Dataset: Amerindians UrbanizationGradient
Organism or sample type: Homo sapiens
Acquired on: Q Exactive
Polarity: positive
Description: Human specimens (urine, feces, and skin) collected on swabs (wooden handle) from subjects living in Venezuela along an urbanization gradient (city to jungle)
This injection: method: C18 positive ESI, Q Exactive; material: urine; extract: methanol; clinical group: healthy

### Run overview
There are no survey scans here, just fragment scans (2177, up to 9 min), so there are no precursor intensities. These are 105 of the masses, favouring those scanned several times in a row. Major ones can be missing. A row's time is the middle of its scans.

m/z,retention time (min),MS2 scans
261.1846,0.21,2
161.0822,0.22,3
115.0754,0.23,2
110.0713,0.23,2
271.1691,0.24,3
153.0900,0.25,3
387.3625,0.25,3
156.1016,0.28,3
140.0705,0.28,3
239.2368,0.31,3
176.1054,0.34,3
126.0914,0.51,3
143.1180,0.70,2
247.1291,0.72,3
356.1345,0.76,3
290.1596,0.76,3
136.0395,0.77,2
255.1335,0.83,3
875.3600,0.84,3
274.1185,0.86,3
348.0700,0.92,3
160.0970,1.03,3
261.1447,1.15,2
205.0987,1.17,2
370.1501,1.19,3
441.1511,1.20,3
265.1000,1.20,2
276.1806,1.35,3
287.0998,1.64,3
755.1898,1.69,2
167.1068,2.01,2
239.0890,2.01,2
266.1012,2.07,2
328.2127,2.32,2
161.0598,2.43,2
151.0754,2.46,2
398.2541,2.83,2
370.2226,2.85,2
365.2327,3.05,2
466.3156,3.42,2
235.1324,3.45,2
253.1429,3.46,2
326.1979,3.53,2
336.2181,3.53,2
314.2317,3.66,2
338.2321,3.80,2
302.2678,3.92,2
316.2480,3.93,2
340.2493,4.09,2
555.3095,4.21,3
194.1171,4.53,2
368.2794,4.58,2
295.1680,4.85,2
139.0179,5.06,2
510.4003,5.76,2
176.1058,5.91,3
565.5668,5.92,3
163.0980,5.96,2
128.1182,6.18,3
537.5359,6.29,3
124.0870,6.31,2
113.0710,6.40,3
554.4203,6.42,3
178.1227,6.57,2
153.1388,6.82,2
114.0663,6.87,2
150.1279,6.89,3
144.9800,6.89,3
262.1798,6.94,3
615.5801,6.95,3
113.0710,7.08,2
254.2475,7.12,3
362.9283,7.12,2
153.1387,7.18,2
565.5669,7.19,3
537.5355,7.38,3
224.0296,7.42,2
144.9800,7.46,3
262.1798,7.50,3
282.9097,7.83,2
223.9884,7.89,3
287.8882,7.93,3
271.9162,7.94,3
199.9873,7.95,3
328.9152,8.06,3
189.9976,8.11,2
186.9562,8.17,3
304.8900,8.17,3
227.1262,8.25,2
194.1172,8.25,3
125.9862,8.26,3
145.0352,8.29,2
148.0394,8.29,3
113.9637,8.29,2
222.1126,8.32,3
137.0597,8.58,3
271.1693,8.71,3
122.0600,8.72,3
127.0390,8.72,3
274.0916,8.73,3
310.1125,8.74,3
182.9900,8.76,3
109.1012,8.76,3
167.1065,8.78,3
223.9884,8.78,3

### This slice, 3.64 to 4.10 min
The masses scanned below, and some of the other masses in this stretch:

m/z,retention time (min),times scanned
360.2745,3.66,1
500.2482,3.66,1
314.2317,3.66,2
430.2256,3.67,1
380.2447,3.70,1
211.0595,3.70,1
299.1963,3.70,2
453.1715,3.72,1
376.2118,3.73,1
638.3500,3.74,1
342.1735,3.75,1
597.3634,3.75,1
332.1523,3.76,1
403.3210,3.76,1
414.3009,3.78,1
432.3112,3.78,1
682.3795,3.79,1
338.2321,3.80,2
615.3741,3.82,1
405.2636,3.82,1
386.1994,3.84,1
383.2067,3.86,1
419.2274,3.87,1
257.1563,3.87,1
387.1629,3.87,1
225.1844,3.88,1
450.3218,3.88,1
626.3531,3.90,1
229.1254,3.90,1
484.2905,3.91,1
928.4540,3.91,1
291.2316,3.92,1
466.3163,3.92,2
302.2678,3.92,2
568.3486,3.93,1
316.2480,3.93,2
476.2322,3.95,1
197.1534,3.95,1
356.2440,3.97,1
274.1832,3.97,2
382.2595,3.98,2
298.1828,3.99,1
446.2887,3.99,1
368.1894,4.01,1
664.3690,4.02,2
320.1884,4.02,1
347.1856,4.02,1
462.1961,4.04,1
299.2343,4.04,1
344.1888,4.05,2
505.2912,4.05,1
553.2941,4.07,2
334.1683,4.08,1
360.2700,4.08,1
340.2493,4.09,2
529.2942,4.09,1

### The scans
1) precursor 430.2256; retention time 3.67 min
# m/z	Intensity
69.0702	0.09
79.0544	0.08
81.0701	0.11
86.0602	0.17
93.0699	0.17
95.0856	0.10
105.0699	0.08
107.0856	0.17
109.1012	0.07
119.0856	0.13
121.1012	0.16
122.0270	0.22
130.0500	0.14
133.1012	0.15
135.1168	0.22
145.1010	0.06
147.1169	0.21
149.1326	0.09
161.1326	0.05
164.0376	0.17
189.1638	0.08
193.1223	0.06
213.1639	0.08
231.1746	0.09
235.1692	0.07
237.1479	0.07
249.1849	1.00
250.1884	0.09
C21H36NO6S+; most likely C21H35NO6S as [M+H]+. No structure assigned. Estimated probability 0.97.

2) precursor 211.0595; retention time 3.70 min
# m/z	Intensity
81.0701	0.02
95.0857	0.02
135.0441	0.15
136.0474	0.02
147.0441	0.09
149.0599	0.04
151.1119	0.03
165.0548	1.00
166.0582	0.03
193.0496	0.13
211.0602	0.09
Assigned ions: 193.0496 C10H9O4+, 165.0548 C9H9O3+, 147.0441 C9H7O2+, 135.0441 C8H7O2+. C10H11O5+; most likely C10H10O5 as [M+H]+. No structure assigned. Estimated probability 0.86.

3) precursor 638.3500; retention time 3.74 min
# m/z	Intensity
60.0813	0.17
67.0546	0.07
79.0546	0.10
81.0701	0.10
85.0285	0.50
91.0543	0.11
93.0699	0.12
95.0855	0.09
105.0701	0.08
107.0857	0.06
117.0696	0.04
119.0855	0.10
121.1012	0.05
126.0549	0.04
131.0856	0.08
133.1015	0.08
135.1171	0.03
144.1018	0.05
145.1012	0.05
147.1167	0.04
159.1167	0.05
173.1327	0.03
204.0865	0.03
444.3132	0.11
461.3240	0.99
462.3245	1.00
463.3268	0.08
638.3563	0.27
Assigned ions: 444.3132 C27H42NO4+, 93.0699 C7H9+, 91.0543 C7H7+, 85.0285 C4H5O2+, 79.0546 C6H7+, 60.0813 C3H10N+. C33H52NO11+; most likely C33H51NO11 as [M+H]+. No structure assigned.

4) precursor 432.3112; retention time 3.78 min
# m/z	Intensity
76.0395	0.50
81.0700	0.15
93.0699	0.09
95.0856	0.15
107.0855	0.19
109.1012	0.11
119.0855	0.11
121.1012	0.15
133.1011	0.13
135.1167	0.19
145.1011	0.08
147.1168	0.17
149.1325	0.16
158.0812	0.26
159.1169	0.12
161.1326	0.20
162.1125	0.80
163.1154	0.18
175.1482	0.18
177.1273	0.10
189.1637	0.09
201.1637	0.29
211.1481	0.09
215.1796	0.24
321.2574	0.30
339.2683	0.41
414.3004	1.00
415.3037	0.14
C26H43NO5, seen as [M+H-H2O]+. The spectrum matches Glycoursodeoxycholic acid, CC(CCC(=O)NCC(=O)O)C1CCC2C3C(O)CC4CC(O)CCC4(C)C3CCC12C (MSI level 2).

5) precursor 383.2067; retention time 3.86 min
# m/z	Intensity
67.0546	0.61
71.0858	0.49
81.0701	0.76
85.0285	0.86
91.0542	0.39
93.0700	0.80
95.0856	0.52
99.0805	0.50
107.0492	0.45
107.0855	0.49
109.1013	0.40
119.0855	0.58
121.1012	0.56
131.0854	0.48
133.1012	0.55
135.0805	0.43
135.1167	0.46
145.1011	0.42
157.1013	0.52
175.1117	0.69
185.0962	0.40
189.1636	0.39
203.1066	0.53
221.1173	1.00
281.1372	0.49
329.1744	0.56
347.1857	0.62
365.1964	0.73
Assigned product ions: 221.1173 C13H17O3+, 85.0285 C4H5O2+. Ion formula C20H31O7+; adduct and structure open. Estimated probability 0.92.

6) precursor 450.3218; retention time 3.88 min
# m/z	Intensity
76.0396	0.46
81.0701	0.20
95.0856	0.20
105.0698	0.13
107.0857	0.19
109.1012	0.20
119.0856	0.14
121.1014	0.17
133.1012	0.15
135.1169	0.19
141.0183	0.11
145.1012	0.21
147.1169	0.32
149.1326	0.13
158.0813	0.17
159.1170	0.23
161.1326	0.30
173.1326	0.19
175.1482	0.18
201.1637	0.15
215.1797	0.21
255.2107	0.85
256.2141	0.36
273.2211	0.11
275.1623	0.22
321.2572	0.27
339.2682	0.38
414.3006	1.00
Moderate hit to Glycoursodeoxycholic acid, CC(CCC(=O)NCC(=O)O)C1CCC2C3C(O)CC4CC(O)CCC4(C)C3CCC12C; C26H43NO5 as [M+H]+. The formula is firmer than the structure. The isomer glycodeoxycholic acid (CC(CCC(=O)NCC(=O)O)C1CCC2C3CCC4CC(O)CCC4(C)C3CC(O)C12C) fits about as well.

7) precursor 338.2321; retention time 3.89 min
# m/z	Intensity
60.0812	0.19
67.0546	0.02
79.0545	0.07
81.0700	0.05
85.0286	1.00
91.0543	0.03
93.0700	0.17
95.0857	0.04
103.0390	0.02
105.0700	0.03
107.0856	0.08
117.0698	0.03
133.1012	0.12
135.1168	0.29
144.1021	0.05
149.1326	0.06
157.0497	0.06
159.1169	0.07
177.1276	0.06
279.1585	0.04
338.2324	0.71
Fragments are those of a acylcarnitine. Mass fits CAR 12:3, C19H31NO4, as [M+H]+.

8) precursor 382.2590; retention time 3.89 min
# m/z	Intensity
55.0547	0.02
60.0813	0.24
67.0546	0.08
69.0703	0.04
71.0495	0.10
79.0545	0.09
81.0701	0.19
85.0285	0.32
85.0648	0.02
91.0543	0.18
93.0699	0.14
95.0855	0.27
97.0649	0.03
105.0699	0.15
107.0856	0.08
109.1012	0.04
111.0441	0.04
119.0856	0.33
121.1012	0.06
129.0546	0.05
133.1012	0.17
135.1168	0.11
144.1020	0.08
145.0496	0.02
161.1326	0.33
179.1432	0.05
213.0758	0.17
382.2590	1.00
Assigned ions: 161.1326 C12H17+, 119.0856 C9H11+, 95.0855 C7H11+, 85.0285 C4H5O2+, 81.0701 C6H9+, 60.0813 C3H10N+. Fragments are those of a acylcarnitine. Mass fits CAR 14:3;O, C21H35NO5, as [M+H]+.

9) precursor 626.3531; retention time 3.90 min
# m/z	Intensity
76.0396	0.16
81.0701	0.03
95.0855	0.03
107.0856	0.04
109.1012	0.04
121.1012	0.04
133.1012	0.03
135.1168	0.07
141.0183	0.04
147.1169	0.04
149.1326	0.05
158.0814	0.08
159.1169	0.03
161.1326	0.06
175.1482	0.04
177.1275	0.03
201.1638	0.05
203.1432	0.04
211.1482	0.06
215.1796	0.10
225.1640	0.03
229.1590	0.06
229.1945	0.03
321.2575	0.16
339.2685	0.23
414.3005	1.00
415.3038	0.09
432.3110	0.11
Assigned ions: 432.3110 C26H42NO4+, 414.3005 C26H40NO3+, 339.2685 C24H35O+, 321.2575 C24H33+, 215.1796 C16H23+, 76.0396 C2H6NO2+. C32H52NO11+; most likely C32H51NO11 as [M+H]+. No structure assigned. Estimated probability 0.97.
Chance of each structure for C32H51NO11 [M+H]+:
  Glycochenodeoxycholic acid 3-glucuronide, CC(CCC(=O)NCC(=O)O)C1CCC2C3C(O)CC4CC(OC5OC(C(=O)O)C(O)C(O)C5O)CCC4(C)C3CCC12C: 0.17
  CC(CCC(=O)NCC(=O)O)C1CCC2C3CCC4CC(OC5OC(C(=O)O)C(O)C(O)C5O)CCC4(C)C3CC(O)C12C (in silico): 0.12
  none of these: 0.71

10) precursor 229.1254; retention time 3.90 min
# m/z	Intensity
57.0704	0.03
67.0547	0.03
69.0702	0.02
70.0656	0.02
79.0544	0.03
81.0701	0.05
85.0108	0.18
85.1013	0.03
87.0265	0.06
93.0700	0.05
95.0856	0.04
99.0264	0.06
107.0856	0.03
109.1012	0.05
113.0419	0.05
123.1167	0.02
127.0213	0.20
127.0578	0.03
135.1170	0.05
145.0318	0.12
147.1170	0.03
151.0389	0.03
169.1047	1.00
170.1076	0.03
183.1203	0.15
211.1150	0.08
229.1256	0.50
Assigned ions: 169.1047 C10H17S+, 127.0213 C6H7OS+. Best ion formula, uncertain: C12H21O2S+. Estimated probability 0.78.

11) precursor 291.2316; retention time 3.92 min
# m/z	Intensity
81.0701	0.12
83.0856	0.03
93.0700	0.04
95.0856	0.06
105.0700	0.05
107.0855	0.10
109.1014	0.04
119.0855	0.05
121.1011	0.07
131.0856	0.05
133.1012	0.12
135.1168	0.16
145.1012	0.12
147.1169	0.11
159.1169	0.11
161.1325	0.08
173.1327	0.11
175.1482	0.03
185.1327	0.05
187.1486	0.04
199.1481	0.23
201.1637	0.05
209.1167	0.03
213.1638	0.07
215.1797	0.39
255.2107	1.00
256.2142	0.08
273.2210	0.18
Ion formula C19H31O2+; adduct and structure open. Estimated probability 1.00.

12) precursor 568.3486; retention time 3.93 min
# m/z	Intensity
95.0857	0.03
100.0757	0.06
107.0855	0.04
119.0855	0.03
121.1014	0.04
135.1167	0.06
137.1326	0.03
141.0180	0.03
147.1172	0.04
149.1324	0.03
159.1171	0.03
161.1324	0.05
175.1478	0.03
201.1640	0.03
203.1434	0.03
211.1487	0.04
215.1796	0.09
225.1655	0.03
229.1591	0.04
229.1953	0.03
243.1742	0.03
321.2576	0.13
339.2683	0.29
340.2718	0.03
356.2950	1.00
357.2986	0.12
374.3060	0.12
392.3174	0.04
Assigned product ions: 356.2950 C24H38NO+, 339.2683 C24H35O+, 215.1796 C16H23+, 135.1167 C10H15+. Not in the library, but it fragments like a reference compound (CC(CCC(=O)O)C1CCC2C3CCC4CC(OC5OC(C(=O)O)C(O)C(O)C5O)CCC4(C)C3CC(O)C12C) offset by -0.9840 = +HN -O. 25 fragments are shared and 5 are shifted. Formula C30H49NO9, [M+H]+. The link is tentative.

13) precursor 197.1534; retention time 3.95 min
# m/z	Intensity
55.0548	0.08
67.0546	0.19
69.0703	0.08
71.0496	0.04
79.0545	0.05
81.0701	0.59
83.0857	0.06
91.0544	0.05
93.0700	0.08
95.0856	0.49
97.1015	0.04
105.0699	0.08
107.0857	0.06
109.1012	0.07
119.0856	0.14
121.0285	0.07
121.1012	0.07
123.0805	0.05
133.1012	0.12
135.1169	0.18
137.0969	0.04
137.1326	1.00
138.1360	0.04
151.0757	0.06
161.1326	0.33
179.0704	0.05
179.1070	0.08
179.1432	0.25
Ion formula C12H21O2+; adduct and structure open. Estimated probability 1.00.

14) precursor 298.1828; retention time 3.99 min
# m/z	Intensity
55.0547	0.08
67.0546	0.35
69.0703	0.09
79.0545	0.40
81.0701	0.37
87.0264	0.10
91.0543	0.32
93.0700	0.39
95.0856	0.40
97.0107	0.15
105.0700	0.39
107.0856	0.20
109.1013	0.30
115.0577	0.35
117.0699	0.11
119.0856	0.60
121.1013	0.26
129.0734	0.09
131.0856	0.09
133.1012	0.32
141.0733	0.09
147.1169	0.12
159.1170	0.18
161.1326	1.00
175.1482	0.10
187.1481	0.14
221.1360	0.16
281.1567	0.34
Assigned product ions: 161.1326 C12H17+, 119.0856 C9H11+. Level 4: C16H28NO2S+.

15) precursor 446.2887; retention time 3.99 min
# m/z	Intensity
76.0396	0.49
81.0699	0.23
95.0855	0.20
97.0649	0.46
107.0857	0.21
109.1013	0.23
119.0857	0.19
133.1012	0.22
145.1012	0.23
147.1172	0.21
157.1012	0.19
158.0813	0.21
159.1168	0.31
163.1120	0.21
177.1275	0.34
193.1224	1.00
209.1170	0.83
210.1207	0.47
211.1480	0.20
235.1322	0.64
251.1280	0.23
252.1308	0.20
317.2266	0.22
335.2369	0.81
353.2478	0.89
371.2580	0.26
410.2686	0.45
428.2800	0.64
Ion formula C26H40NO5+; adduct and structure open. Estimated probability 1.00.

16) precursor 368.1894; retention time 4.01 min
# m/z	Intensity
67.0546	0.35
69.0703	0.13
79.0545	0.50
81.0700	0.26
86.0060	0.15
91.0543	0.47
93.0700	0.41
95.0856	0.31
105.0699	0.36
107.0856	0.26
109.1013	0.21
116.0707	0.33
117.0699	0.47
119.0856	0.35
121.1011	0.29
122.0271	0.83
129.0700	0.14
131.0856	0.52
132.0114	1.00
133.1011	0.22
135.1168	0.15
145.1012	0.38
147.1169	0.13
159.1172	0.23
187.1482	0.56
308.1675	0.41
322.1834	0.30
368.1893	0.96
C19H30NO4S+; most likely C19H29NO4S as [M+H]+. No structure assigned. Estimated probability 0.80.

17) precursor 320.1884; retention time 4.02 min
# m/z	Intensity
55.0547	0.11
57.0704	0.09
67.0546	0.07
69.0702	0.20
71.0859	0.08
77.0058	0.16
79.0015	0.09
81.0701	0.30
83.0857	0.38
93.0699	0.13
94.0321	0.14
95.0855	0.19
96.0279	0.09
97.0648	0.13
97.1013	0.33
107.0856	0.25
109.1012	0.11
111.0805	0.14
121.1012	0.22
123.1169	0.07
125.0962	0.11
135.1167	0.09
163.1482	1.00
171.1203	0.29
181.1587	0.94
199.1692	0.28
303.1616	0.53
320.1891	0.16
C15H30NO4S+; most likely C15H29NO4S as [M+H]+. No structure assigned. Estimated probability 0.97.
Chance of each structure for C15H29NO4S [M+H]+:
  CCCCCCCCCC(CC(=O)O)SCC(N)C(=O)O (in silico): 0.18
  none of these: 0.82

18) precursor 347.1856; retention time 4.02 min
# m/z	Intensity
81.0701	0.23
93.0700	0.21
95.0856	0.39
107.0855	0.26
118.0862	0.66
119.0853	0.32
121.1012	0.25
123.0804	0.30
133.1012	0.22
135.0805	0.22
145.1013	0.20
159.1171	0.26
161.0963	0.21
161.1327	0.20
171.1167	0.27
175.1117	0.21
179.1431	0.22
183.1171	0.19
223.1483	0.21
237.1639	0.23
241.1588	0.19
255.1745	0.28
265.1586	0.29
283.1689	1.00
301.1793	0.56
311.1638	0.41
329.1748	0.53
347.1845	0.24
Fragments: 329.1748 C20H25O4+, 311.1638 C20H23O3+, 301.1793 C19H25O3+, 283.1689 C19H23O2+, 119.0853 C9H11+, 95.0856 C7H11+. Ion formula C20H27O5+; adduct and structure open. Estimated probability 1.00.

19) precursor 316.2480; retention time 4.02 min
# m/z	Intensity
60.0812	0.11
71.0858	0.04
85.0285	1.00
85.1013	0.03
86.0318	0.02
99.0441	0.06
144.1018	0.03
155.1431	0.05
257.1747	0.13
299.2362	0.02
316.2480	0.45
Lipid CAR 10:0 (C17H33NO4, [M+H]+), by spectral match. Branching and the place of the chain on the backbone are not determined.

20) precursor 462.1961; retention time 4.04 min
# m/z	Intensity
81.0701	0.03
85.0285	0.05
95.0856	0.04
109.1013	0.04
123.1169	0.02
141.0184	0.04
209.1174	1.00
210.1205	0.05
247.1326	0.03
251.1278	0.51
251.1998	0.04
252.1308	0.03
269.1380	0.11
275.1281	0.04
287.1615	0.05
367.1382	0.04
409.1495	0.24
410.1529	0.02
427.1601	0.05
C20H32NO11+; most likely C20H28O11 as [M+NH4]+. No structure assigned. Estimated probability 0.94.

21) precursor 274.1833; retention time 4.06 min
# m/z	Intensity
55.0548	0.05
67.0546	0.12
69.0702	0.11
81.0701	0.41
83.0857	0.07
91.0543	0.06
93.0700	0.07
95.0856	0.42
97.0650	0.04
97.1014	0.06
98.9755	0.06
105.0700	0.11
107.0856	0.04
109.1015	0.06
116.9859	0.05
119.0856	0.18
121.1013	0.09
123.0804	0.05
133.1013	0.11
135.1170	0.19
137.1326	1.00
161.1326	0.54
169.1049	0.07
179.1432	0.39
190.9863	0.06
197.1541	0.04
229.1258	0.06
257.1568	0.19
Assigned product ions: 161.1326 C12H17+, 137.1326 C10H17+. Best ion formula, uncertain: C14H28NO2S+. Estimated probability 0.78.

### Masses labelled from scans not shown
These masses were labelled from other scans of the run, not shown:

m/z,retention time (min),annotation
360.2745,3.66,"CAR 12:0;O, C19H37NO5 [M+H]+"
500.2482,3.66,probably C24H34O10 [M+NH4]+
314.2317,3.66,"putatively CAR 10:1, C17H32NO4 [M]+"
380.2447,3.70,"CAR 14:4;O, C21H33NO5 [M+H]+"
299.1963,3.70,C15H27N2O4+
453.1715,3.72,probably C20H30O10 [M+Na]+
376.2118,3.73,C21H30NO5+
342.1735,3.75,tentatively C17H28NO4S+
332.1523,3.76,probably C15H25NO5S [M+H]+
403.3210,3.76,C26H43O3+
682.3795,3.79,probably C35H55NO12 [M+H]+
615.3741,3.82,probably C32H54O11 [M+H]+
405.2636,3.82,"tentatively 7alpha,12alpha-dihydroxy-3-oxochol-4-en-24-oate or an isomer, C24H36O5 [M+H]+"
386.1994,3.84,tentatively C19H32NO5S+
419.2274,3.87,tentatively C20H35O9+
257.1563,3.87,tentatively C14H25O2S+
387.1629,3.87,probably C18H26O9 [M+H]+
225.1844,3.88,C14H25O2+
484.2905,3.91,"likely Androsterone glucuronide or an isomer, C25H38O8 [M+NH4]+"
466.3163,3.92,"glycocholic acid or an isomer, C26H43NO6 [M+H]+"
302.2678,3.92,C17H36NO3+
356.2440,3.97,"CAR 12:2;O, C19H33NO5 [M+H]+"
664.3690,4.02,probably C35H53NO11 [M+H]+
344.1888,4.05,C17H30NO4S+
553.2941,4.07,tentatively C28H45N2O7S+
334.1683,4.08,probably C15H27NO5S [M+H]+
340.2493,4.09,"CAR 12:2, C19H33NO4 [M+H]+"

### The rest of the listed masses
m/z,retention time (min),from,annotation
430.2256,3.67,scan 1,probably C21H35NO6S [M+H]+
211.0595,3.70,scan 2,probably C10H10O5 [M+H]+
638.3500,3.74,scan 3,probably C33H51NO11 [M+H]+
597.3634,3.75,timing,probably [M+H-H2O]+ of the molecule that gives 615.3741 (C32H54O11)
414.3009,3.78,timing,probably [M+H-2H2O]+ of the molecule that gives 432.3112 (putatively Glycoursodeoxycholic acid)
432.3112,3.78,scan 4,"putatively Glycoursodeoxycholic acid, C26H43NO5 [M+H-H2O]+"
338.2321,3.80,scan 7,"CAR 12:3, C19H31NO4 [M+H]+"
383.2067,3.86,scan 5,C20H31O7+
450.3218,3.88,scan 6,"tentatively Glycoursodeoxycholic acid or an isomer, C26H43NO5 [M+H]+"
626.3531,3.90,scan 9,probably C32H51NO11 [M+H]+
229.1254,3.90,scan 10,tentatively C12H21O2S+
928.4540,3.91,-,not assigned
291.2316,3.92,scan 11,C19H31O2+
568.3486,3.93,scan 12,probably C30H49NO9 [M+H]+
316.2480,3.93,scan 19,"putatively CAR 10:0, C17H33NO4 [M+H]+"
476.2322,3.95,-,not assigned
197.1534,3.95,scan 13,C12H21O2+
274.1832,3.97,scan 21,tentatively C14H28NO2S+
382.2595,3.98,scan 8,"CAR 14:3;O, C21H35NO5 [M+H]+"
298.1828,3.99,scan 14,C16H28NO2S+
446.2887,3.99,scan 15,C26H40NO5+
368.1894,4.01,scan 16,probably C19H29NO4S [M+H]+
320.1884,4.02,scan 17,probably C15H29NO4S [M+H]+
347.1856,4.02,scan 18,C20H27O5+
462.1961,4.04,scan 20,probably C20H28O11 [M+NH4]+
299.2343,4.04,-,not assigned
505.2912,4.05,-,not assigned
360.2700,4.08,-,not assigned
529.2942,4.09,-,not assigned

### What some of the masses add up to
- At 3.78 min, 2 masses probably come from one molecule, putatively Glycoursodeoxycholic acid (C26H43NO5): 432.3112 [M+H-H2O]+ and 414.3009 [M+H-2H2O]+.
- At 3.82 min, 2 masses probably come from one molecule, C32H54O11: 615.3741 [M+H]+ and 597.3634 [M+H-H2O]+.